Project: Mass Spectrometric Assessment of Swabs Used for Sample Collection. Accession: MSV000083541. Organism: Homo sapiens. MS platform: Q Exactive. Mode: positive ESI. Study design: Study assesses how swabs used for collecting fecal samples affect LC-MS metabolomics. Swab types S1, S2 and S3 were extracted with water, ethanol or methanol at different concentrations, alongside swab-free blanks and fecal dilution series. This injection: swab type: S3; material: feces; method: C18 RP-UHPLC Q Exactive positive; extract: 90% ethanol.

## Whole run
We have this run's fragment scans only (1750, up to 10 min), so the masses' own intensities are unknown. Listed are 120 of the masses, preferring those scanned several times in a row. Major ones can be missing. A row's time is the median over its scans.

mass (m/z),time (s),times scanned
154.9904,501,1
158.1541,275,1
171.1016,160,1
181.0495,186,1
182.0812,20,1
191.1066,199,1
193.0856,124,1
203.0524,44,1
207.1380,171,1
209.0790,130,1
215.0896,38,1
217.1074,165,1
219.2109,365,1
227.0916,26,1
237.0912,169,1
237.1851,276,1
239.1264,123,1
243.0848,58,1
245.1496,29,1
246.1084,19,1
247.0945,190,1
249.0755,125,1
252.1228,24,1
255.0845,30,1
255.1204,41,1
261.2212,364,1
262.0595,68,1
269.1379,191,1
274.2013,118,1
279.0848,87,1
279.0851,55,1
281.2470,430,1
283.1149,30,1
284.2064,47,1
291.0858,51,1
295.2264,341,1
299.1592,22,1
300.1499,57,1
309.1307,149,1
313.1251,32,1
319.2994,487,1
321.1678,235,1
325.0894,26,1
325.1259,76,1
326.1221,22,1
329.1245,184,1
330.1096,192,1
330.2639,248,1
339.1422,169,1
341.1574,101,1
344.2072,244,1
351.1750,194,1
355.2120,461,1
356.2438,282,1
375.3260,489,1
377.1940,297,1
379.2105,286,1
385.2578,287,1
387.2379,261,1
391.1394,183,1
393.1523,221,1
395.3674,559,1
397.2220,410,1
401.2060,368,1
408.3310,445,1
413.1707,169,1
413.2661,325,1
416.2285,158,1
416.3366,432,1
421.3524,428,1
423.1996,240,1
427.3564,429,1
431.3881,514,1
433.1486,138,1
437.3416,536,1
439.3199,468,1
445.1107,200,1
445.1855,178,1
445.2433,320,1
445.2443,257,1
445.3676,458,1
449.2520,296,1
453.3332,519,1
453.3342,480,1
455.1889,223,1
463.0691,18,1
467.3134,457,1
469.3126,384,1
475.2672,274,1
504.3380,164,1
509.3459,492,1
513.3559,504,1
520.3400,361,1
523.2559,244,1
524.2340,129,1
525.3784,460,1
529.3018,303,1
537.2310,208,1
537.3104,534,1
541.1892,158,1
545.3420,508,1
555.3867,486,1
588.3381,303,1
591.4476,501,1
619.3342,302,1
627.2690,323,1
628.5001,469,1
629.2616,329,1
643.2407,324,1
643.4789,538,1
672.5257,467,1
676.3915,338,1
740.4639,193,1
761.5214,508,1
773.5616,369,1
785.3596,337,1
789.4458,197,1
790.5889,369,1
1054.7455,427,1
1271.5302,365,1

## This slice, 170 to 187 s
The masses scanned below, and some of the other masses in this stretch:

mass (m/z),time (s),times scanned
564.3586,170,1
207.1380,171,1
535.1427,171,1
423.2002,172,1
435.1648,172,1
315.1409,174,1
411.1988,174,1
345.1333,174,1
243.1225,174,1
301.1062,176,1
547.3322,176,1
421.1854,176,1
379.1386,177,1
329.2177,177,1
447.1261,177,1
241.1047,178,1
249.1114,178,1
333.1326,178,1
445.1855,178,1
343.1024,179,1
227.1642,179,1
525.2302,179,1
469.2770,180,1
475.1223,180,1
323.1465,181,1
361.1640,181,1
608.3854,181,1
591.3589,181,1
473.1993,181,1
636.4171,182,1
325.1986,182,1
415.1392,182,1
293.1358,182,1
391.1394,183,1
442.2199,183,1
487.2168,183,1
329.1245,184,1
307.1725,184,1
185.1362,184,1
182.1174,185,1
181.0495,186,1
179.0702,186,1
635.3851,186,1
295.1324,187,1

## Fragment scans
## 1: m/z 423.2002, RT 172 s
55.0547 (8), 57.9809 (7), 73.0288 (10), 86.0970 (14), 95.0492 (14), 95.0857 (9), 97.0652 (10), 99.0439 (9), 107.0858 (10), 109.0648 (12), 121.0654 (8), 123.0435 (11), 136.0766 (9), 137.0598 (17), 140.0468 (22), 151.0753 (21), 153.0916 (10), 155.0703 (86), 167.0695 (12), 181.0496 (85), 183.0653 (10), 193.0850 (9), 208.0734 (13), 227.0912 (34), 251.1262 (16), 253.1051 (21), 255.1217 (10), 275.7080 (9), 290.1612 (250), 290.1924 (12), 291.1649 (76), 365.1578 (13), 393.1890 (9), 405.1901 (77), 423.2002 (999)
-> Losses from the precursor: H2O to 405.1901. By mass alone: 155.0703 C8H11O3+, 95.0492 C6H7O+, 86.0970 C5H12N+. Ranked ion formulas (unconfirmed): C21H28N4NaO4+, score 0.08.

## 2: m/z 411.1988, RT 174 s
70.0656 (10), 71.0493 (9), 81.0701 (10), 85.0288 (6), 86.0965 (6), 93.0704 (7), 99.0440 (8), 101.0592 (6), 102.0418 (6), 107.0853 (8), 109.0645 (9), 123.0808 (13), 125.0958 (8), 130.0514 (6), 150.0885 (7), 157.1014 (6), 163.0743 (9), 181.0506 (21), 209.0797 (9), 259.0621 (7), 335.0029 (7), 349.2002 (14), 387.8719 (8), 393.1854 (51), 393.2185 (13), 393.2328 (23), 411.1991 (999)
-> By mass alone: 157.1014 C12H13+, 123.0808 C8H11O+, 109.0645 C7H9O+, 107.0853 C8H11+, 99.0440 C5H7O2+, 93.0704 C7H9+, 86.0965 C5H12N+, 85.0288 C4H5O2+, 81.0701 C6H9+, 71.0493 C4H7O+, 70.0656 C4H8N+. Possible markers: 70.0656 (proline immonium).

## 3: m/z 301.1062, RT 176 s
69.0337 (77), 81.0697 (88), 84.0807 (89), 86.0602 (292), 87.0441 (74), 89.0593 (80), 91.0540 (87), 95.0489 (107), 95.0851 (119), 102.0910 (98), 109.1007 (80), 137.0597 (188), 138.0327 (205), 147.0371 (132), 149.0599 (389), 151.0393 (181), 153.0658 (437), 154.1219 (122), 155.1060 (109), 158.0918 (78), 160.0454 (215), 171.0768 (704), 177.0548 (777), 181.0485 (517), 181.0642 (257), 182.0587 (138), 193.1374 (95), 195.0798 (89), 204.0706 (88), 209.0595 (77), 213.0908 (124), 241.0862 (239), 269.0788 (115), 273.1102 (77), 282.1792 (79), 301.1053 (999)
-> Losses from the precursor: C2H4O2 to 241.0862. By mass alone: 171.0768 C7H11N2O3+, 153.0658 C7H9N2O2+, 109.1007 C8H13+, 95.0851 C7H11+, 95.0489 C6H7O+, 91.0540 C7H7+, 89.0593 C4H9O2+, 87.0441 C4H7O2+, 86.0602 C4H8NO+, 84.0807 C5H10N+, 81.0697 C6H9+, 69.0337 C4H5O+.

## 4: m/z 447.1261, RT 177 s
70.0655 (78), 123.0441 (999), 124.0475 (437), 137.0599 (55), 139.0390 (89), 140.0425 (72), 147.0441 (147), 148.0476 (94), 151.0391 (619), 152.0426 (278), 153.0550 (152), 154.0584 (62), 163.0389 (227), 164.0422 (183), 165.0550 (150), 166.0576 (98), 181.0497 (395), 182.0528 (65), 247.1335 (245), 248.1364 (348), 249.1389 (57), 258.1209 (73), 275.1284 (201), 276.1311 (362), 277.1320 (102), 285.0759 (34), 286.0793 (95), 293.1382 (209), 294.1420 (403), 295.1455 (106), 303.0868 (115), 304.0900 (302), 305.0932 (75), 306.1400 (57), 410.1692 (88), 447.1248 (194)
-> Best ion formula, uncertain: C20H24NaO10+. This scan alone may not settle the call.
Peaks:
- m/z 123.0441 C7H7O2+
- m/z 137.0599 C8H9O2+
- m/z 139.0390 C7H7O3+
- m/z 147.0441 C9H7O2+
- m/z 151.0391 C8H7O3+
- m/z 153.0550 C8H9O3+
- m/z 163.0389 C9H7O3+
- m/z 165.0550 C9H9O3+
- m/z 181.0497 C9H9O4+
- m/z 247.1335 C15H19O3+ loss of C5H5NaO7
- m/z 275.1284 C16H19O4+ loss of C4H5NaO6
- m/z 293.1382 C16H21O5+ loss of C4H3NaO5
- m/z 303.0868 C16H15O6+ loss of C4H9NaO4
- m/z 447.1248 C20H24NaO10+ (precursor)

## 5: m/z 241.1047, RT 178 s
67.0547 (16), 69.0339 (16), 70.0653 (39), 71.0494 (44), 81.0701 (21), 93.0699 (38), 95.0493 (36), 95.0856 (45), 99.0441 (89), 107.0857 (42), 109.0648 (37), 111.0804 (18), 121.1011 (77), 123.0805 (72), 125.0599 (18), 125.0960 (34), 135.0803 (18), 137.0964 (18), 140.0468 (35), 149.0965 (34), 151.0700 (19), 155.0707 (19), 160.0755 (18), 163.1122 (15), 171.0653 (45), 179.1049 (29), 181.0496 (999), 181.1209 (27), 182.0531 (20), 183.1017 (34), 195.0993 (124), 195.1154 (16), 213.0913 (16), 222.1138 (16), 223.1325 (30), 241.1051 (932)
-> Best ion formula, uncertain: C10H18NaO5+. This scan alone may not settle the call.

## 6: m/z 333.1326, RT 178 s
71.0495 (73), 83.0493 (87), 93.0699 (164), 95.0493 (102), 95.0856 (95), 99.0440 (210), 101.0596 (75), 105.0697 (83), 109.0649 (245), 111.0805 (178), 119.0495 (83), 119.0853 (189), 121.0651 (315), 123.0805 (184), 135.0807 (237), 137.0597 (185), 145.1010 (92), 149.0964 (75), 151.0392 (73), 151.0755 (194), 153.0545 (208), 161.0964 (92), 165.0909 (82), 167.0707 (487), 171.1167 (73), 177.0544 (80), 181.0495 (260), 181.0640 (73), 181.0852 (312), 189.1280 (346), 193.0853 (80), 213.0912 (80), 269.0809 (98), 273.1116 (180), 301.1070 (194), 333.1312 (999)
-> Possibly a dimer of the ion at 167.0707. Losses from the precursor: CH4O to 301.1070, C2H4O2 to 273.1116. Ranked ion formulas (unconfirmed): C18H21O6+, score 0.85. Assuming C18H21O6+: peaks explained: 301.1070 C17H17O5+, 273.1116 C16H17O4+, 269.0809 C16H13O4+, 213.0912 C14H13O2+, 193.0853 C11H13O3+, 189.1280 C13H17O+, 181.0852 C10H13O3+, 181.0640 C13H9O+, 181.0495 C9H9O4+, 177.0544 C10H9O3+, 171.1167 C13H15+, 167.0707 C9H11O3+, 165.0909 C10H13O2+, 161.0964 C11H13O+, 153.0545 C8H9O3+, 151.0755 C9H11O2+, 151.0392 C8H7O3+, 149.0964 C10H13O+, 145.1010 C11H13+, 137.0597 C8H9O2+, 135.0807 C9H11O+, 123.0805 C8H11O+, 121.0651 C8H9O+, 119.0853 C9H11+, 119.0495 C8H7O+, 111.0805 C7H11O+, 109.0649 C7H9O+, 105.0697 C8H9+, 101.0596 C5H9O2+, 99.0440 C5H7O2+, 95.0856 C7H11+, 95.0493 C6H7O+, 93.0699 C7H9+, 83.0493 C5H7O+, 71.0495 C4H7O+.

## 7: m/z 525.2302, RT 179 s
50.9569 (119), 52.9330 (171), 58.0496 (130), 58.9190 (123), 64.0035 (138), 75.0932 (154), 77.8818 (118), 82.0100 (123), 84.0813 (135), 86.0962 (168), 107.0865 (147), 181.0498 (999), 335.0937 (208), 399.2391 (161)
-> By mass alone: 86.0962 C5H12N+, 84.0813 C5H10N+. Possible markers: 86.0962 (leucine or isoleucine immonium).

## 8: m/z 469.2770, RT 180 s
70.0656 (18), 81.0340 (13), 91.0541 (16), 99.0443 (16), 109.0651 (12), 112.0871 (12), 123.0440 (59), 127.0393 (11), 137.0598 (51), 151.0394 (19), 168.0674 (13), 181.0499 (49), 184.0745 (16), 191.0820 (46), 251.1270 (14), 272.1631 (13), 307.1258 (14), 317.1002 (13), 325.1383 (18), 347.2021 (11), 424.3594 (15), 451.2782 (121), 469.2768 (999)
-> By mass alone: 127.0393 C6H7O3+, 123.0440 C7H7O2+, 112.0871 C5H10N3+, 109.0651 C7H9O+, 99.0443 C5H7O2+, 91.0541 C7H7+, 81.0340 C5H5O+, 70.0656 C4H8N+.

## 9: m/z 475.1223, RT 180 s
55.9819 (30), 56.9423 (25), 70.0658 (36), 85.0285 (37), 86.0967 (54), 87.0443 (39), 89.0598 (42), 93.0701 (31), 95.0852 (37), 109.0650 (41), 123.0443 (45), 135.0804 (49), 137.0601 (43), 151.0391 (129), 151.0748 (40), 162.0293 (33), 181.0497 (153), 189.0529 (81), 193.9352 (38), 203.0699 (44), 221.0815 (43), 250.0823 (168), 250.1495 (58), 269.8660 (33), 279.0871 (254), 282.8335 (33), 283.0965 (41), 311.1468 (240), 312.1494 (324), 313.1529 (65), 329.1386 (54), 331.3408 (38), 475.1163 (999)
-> By mass alone: 137.0601 C8H9O2+, 135.0804 C9H11O+, 123.0443 C7H7O2+, 109.0650 C7H9O+, 95.0852 C7H11+, 93.0701 C7H9+, 89.0598 C4H9O2+, 87.0443 C4H7O2+, 86.0967 C5H12N+, 85.0285 C4H5O2+, 70.0658 C4H8N+. Possible markers: 86.0967 (leucine or isoleucine immonium).

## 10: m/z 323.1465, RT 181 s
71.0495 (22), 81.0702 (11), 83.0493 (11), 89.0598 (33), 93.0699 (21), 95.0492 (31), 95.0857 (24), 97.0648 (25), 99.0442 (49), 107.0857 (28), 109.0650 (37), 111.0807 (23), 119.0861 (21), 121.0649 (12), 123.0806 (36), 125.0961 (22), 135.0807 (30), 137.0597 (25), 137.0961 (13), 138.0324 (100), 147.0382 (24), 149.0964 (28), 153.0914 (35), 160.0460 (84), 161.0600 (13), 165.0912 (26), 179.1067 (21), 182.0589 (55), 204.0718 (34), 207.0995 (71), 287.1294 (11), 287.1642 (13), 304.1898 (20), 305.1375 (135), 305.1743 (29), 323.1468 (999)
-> Likely formula C15H24O6 ([M+Na]+, ion C15H24NaO6+). This scan alone may not settle the call.
Candidates for C15H24O6 [M+Na]+, with the chance of each:
- 4,8,12-triethyl-1,5,9-trioxacyclododecane-2,6,10-trione, CCC1CC(=O)OC(CC)CC(=O)OC(CC)CC(=O)O1 (4%)
- CC1(C)COC(=O)C(C)(C)COC(=O)C(C)(C)COC1=O (4%)
- COC12CC3OCCCC3OC1(O)CC1OCCCC1O2 (3%)
- other (89%)
Peaks:
- m/z 71.0495 C4H7O+
- m/z 81.0702 C6H9+
- m/z 83.0493 C5H7O+
- m/z 89.0598 C4H9O2+
- m/z 93.0699 C7H9+
- m/z 95.0492 C6H7O+
- m/z 95.0857 C7H11+
- m/z 97.0648 C6H9O+
- m/z 99.0442 C5H7O2+
- m/z 107.0857 C8H11+
- m/z 109.0650 C7H9O+
- m/z 111.0807 C7H11O+
- m/z 119.0861 C9H11+
- m/z 121.0649 C8H9O+
- m/z 123.0806 C8H11O+
- m/z 135.0807 C9H11O+ loss of C6H13NaO5
- m/z 137.0597 C8H9O2+ loss of C7H15NaO4
- m/z 137.0961 C9H13O+ loss of C6H11NaO5
- m/z 149.0964 C10H13O+ loss of C5H11NaO5
- m/z 153.0914 C9H13O2+ loss of C6H11NaO4
- m/z 161.0600 C10H9O2+
- m/z 165.0912 C10H13O2+ loss of C5H11NaO4
- m/z 179.1067 C11H15O2+ loss of C4H9NaO4
- m/z 207.0995 C10H16NaO3+ loss of C5H8O3
- m/z 323.1468 C15H24NaO6+ (precursor)

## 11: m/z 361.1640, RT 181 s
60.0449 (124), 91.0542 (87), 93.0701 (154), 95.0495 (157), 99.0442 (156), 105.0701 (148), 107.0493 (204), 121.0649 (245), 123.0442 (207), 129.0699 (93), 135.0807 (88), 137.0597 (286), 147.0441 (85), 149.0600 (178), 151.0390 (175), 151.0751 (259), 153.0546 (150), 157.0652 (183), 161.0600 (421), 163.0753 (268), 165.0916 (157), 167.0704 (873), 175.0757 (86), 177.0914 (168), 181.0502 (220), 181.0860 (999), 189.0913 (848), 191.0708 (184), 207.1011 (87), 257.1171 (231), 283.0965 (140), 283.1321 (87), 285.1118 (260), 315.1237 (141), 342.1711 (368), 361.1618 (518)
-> Possibly a dimer of the ion at 181.0860. Losses from the precursor: C2H6O to 315.1237. By mass alone: 165.0916 C10H13O2+, 153.0546 C8H9O3+, 135.0807 C9H11O+, 129.0699 C10H9+, 123.0442 C7H7O2+, 121.0649 C8H9O+, 107.0493 C7H7O+, 105.0701 C8H9+, 99.0442 C5H7O2+, 95.0495 C6H7O+, 93.0701 C7H9+, 91.0542 C7H7+, 60.0449 C2H6NO+.

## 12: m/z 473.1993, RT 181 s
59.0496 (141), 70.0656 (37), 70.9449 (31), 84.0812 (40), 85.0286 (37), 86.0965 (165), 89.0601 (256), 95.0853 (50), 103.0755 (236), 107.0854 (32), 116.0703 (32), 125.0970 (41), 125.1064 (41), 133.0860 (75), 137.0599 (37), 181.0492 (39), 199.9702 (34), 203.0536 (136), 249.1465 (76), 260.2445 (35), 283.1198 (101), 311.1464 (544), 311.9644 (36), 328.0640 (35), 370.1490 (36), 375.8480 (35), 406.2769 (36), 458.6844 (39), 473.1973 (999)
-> Losses from the precursor: C6H10O5 to 311.1464. By mass alone: 133.0860 C6H13O3+, 116.0703 C5H10NO2+, 107.0854 C8H11+, 103.0755 C5H11O2+, 95.0853 C7H11+, 89.0601 C4H9O2+, 86.0965 C5H12N+, 85.0286 C4H5O2+, 84.0812 C5H10N+, 70.0656 C4H8N+, 59.0496 C3H7O+. Possible markers: 89.0601 (polyethylene glycol unit), 86.0965 (leucine or isoleucine immonium).

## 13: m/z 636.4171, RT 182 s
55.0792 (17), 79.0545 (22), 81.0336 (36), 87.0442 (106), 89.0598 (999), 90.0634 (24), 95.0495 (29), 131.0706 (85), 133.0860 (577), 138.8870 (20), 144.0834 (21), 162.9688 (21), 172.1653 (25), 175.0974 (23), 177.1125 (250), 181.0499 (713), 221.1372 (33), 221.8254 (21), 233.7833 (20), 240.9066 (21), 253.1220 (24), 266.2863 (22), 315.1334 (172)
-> Best ion formula, uncertain: C28H62NO14+.
Candidates for C28H58O14 [M+NH4]+, with the chance of each:
- OCCOCCOCCOCCOCCOCCOCCCCOCCOCCOCCOCCOCCOCCO (in silico) (14%)
- other (86%)
Peaks:
- m/z 87.0442 C4H7O2+
- m/z 89.0598 C4H9O2+
- m/z 131.0706 C6H11O3+
- m/z 133.0860 C6H13O3+
- m/z 177.1125 C8H17O4+
- m/z 181.0499 C9H9O4+

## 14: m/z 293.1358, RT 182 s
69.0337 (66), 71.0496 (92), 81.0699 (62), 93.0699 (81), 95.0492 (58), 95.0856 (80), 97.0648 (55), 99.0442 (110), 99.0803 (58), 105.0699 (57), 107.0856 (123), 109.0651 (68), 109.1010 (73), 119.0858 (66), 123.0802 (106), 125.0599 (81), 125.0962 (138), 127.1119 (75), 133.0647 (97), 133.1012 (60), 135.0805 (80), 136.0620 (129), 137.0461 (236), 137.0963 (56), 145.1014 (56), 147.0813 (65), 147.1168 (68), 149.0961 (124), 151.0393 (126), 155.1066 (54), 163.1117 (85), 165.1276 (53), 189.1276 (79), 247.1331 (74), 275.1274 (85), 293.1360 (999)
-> Composition C14H22NaO5+; not identified further. Another ion of the same compound would help confirm this.
Peaks:
- m/z 69.0337 C4H5O+
- m/z 71.0496 C4H7O+
- m/z 81.0699 C6H9+
- m/z 93.0699 C7H9+
- m/z 95.0492 C6H7O+ loss of C8H15NaO4
- m/z 95.0856 C7H11+ loss of C7H11NaO5
- m/z 97.0648 C6H9O+ loss of C8H13NaO4
- m/z 99.0442 C5H7O2+ loss of C9H15NaO3
- m/z 99.0803 C6H11O+ loss of C8H11NaO4
- m/z 105.0699 C8H9+ loss of C6H13NaO5
- m/z 107.0856 C8H11+ loss of C6H11NaO5
- m/z 109.0651 C7H9O+ loss of C7H13NaO4
- m/z 109.1010 C8H13+ loss of C6H9NaO5
- m/z 119.0858 C9H11+ loss of C5H11NaO5
- m/z 123.0802 C8H11O+ loss of C6H11NaO4
- m/z 125.0599 C7H9O2+ loss of C7H13NaO3
- m/z 127.1119 C8H15O+ loss of C6H7NaO4
- m/z 133.0647 C9H9O+
- m/z 133.1012 C10H13+ loss of C4H9NaO5
- m/z 135.0805 C9H11O+ loss of C5H11NaO4
- m/z 137.0963 C9H13O+ loss of C5H9NaO4
- m/z 145.1014 C11H13+
- m/z 147.0813 C10H11O+
- m/z 147.1168 C11H15+ loss of C3H7NaO5
- m/z 149.0961 C10H13O+ loss of C4H9NaO4
- m/z 151.0393 C8H7O3+
- m/z 155.1066 C9H15O2+ loss of C5H7NaO3
- m/z 163.1117 C11H15O+ loss of C3H7NaO4
- m/z 165.1276 C11H17O+ loss of C3H5NaO4
- m/z 189.1276 C13H17O+
- m/z 293.1360 C14H22NaO5+ (precursor)

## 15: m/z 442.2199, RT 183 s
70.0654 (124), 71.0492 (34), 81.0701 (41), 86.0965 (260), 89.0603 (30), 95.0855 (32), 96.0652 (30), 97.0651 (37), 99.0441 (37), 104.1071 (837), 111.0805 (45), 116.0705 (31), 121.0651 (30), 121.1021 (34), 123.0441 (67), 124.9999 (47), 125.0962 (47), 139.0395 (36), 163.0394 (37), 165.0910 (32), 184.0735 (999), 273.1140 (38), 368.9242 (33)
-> Likely formula C18H36NO9P ([M+H]+, ion C18H37NO9P+). Likely class: Glycerophospholipids.
Peaks:
- m/z 70.0654 C4H8N+
- m/z 81.0701 C6H9+
- m/z 86.0965 C5H12N+
- m/z 104.1071 C5H14NO+
- m/z 111.0805 C7H11O+
- m/z 123.0441 C7H7O2+
- m/z 124.9999 C2H6O4P+
- m/z 184.0735 C5H15NO4P+

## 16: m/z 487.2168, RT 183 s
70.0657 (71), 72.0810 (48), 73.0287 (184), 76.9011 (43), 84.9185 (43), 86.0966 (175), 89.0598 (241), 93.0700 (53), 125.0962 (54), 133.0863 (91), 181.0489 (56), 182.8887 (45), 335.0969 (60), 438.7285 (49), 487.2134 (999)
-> By mass alone: 133.0863 C6H13O3+, 93.0700 C7H9+, 89.0598 C4H9O2+, 86.0966 C5H12N+, 73.0287 C3H5O2+, 72.0810 C4H10N+, 70.0657 C4H8N+. Possible markers: 133.0863 (polyethylene glycol unit), 89.0598 (polyethylene glycol unit), 86.0966 (leucine or isoleucine immonium).

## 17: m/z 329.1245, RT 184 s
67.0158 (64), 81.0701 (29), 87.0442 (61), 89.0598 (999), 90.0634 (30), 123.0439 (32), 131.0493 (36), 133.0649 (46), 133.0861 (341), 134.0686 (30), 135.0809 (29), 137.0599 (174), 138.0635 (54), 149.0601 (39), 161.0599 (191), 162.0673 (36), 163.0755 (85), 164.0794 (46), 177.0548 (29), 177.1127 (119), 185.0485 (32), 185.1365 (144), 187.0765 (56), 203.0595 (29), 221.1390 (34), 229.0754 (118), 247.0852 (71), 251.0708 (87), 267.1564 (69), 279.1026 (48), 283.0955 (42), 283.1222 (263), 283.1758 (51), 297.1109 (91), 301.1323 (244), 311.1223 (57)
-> By mass alone: 133.0861 C6H13O3+, 89.0598 C4H9O2+, 87.0442 C4H7O2+. Possible markers: 133.0861 (polyethylene glycol unit), 89.0598 (polyethylene glycol unit). Ranked ion formulas (unconfirmed): C16H17N4O4+, score 0.44.

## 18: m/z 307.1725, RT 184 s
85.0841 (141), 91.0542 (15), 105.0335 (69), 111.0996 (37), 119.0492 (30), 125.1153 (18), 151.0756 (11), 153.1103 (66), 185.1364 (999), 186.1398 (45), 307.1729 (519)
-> Ranked ion formulas (unconfirmed): C18H27O2S+, score 0.59. Assuming C18H27O2S+: peaks explained: 185.1364 C11H21S+, 105.0335 C7H5O+.

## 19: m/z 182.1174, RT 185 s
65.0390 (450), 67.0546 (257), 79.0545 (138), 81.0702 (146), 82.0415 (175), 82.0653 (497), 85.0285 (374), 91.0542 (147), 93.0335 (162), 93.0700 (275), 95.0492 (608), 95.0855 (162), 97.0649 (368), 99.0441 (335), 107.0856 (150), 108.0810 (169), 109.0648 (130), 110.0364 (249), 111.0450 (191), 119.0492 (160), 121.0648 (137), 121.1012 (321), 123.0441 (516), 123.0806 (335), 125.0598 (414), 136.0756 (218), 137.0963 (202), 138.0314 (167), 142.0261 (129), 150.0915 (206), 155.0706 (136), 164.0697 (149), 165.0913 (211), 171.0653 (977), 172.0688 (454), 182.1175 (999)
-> Composition C10H16NO2+; not identified further.
Peaks:
- m/z 65.0390 C5H5+ loss of C5H11NO2
- m/z 67.0546 C5H7+ loss of C5H9NO2
- m/z 79.0545 C6H7+ loss of C4H9NO2
- m/z 81.0702 C6H9+ loss of C4H7NO2
- m/z 82.0653 C5H8N+ loss of C5H8O2
- m/z 85.0285 C4H5O2+ loss of C6H11N
- m/z 91.0542 C7H7+ loss of C3H9NO2
- m/z 93.0335 C6H5O+ loss of C4H11NO
- m/z 93.0700 C7H9+ loss of C3H7NO2
- m/z 95.0492 C6H7O+ loss of C4H9NO
- m/z 95.0855 C7H11+ loss of C3H5NO2
- m/z 97.0649 C6H9O+ loss of C4H7NO
- m/z 99.0441 C5H7O2+ loss of C5H9N
- m/z 107.0856 C8H11+ loss of C2H5NO2
- m/z 108.0810 C7H10N+ loss of C3H6O2
- m/z 109.0648 C7H9O+ loss of C3H7NO
- m/z 110.0364 C6H6O2+•
- m/z 111.0450 C6H7O2+ loss of C4H9N
- m/z 119.0492 C8H7O+
- m/z 121.0648 C8H9O+ loss of C2H7NO
- m/z 123.0441 C7H7O2+ loss of C3H9N
- m/z 123.0806 C8H11O+ loss of C2H5NO
- m/z 125.0598 C7H9O2+ loss of C3H7N
- m/z 136.0756 C8H10NO+ loss of C2H6O
- m/z 137.0963 C9H13O+ loss of CH3NO
- m/z 150.0915 C9H12NO+ loss of CH4O
- m/z 165.0913 C10H13O2+ loss of NH3
- m/z 182.1175 C10H16NO2+ (precursor)

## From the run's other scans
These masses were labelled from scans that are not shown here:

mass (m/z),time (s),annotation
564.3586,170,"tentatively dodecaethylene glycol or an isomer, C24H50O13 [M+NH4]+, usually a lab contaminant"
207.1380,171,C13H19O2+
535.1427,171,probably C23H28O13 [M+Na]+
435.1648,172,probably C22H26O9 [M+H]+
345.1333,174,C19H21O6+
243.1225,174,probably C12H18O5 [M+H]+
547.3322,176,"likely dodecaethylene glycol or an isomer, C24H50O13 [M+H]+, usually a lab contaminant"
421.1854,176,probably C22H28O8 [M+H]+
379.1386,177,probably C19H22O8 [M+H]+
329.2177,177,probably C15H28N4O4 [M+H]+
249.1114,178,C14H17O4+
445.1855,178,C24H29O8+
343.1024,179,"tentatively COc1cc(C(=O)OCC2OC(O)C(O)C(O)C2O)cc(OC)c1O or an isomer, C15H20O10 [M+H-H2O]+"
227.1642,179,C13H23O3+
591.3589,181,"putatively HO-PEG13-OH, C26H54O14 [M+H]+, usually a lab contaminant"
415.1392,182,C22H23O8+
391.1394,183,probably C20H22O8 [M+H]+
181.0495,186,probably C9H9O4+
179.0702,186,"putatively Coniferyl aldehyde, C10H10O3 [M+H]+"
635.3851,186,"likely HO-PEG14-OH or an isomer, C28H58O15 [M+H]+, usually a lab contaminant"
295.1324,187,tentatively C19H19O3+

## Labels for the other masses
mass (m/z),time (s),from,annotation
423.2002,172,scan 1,unknown
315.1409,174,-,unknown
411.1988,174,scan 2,unknown
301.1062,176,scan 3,unknown
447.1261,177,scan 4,tentatively C20H24NaO10+
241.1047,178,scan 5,tentatively C10H18NaO5+
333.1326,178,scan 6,unknown
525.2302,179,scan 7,unknown
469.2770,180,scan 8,unknown
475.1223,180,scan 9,unknown
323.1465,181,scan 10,probably C15H24O6 [M+Na]+
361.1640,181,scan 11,unknown
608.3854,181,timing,"probably [M+NH4]+ of the molecule that gives 591.3589 (putatively HO-PEG13-OH), usually a lab contaminant"
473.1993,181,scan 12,unknown
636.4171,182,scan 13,tentatively C28H62NO14+
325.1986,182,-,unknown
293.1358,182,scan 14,probably C14H22NaO5+
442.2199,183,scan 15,probably C18H36NO9P [M+H]+
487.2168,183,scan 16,unknown
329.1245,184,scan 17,unknown
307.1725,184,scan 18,unknown
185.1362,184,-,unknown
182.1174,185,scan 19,C10H16NO2+

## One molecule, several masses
- At 181 s, 2 masses probably come from one molecule, putatively HO-PEG13-OH (C26H54O14), usually a lab contaminant: 591.3589 [M+H]+ and 608.3854 [M+NH4]+.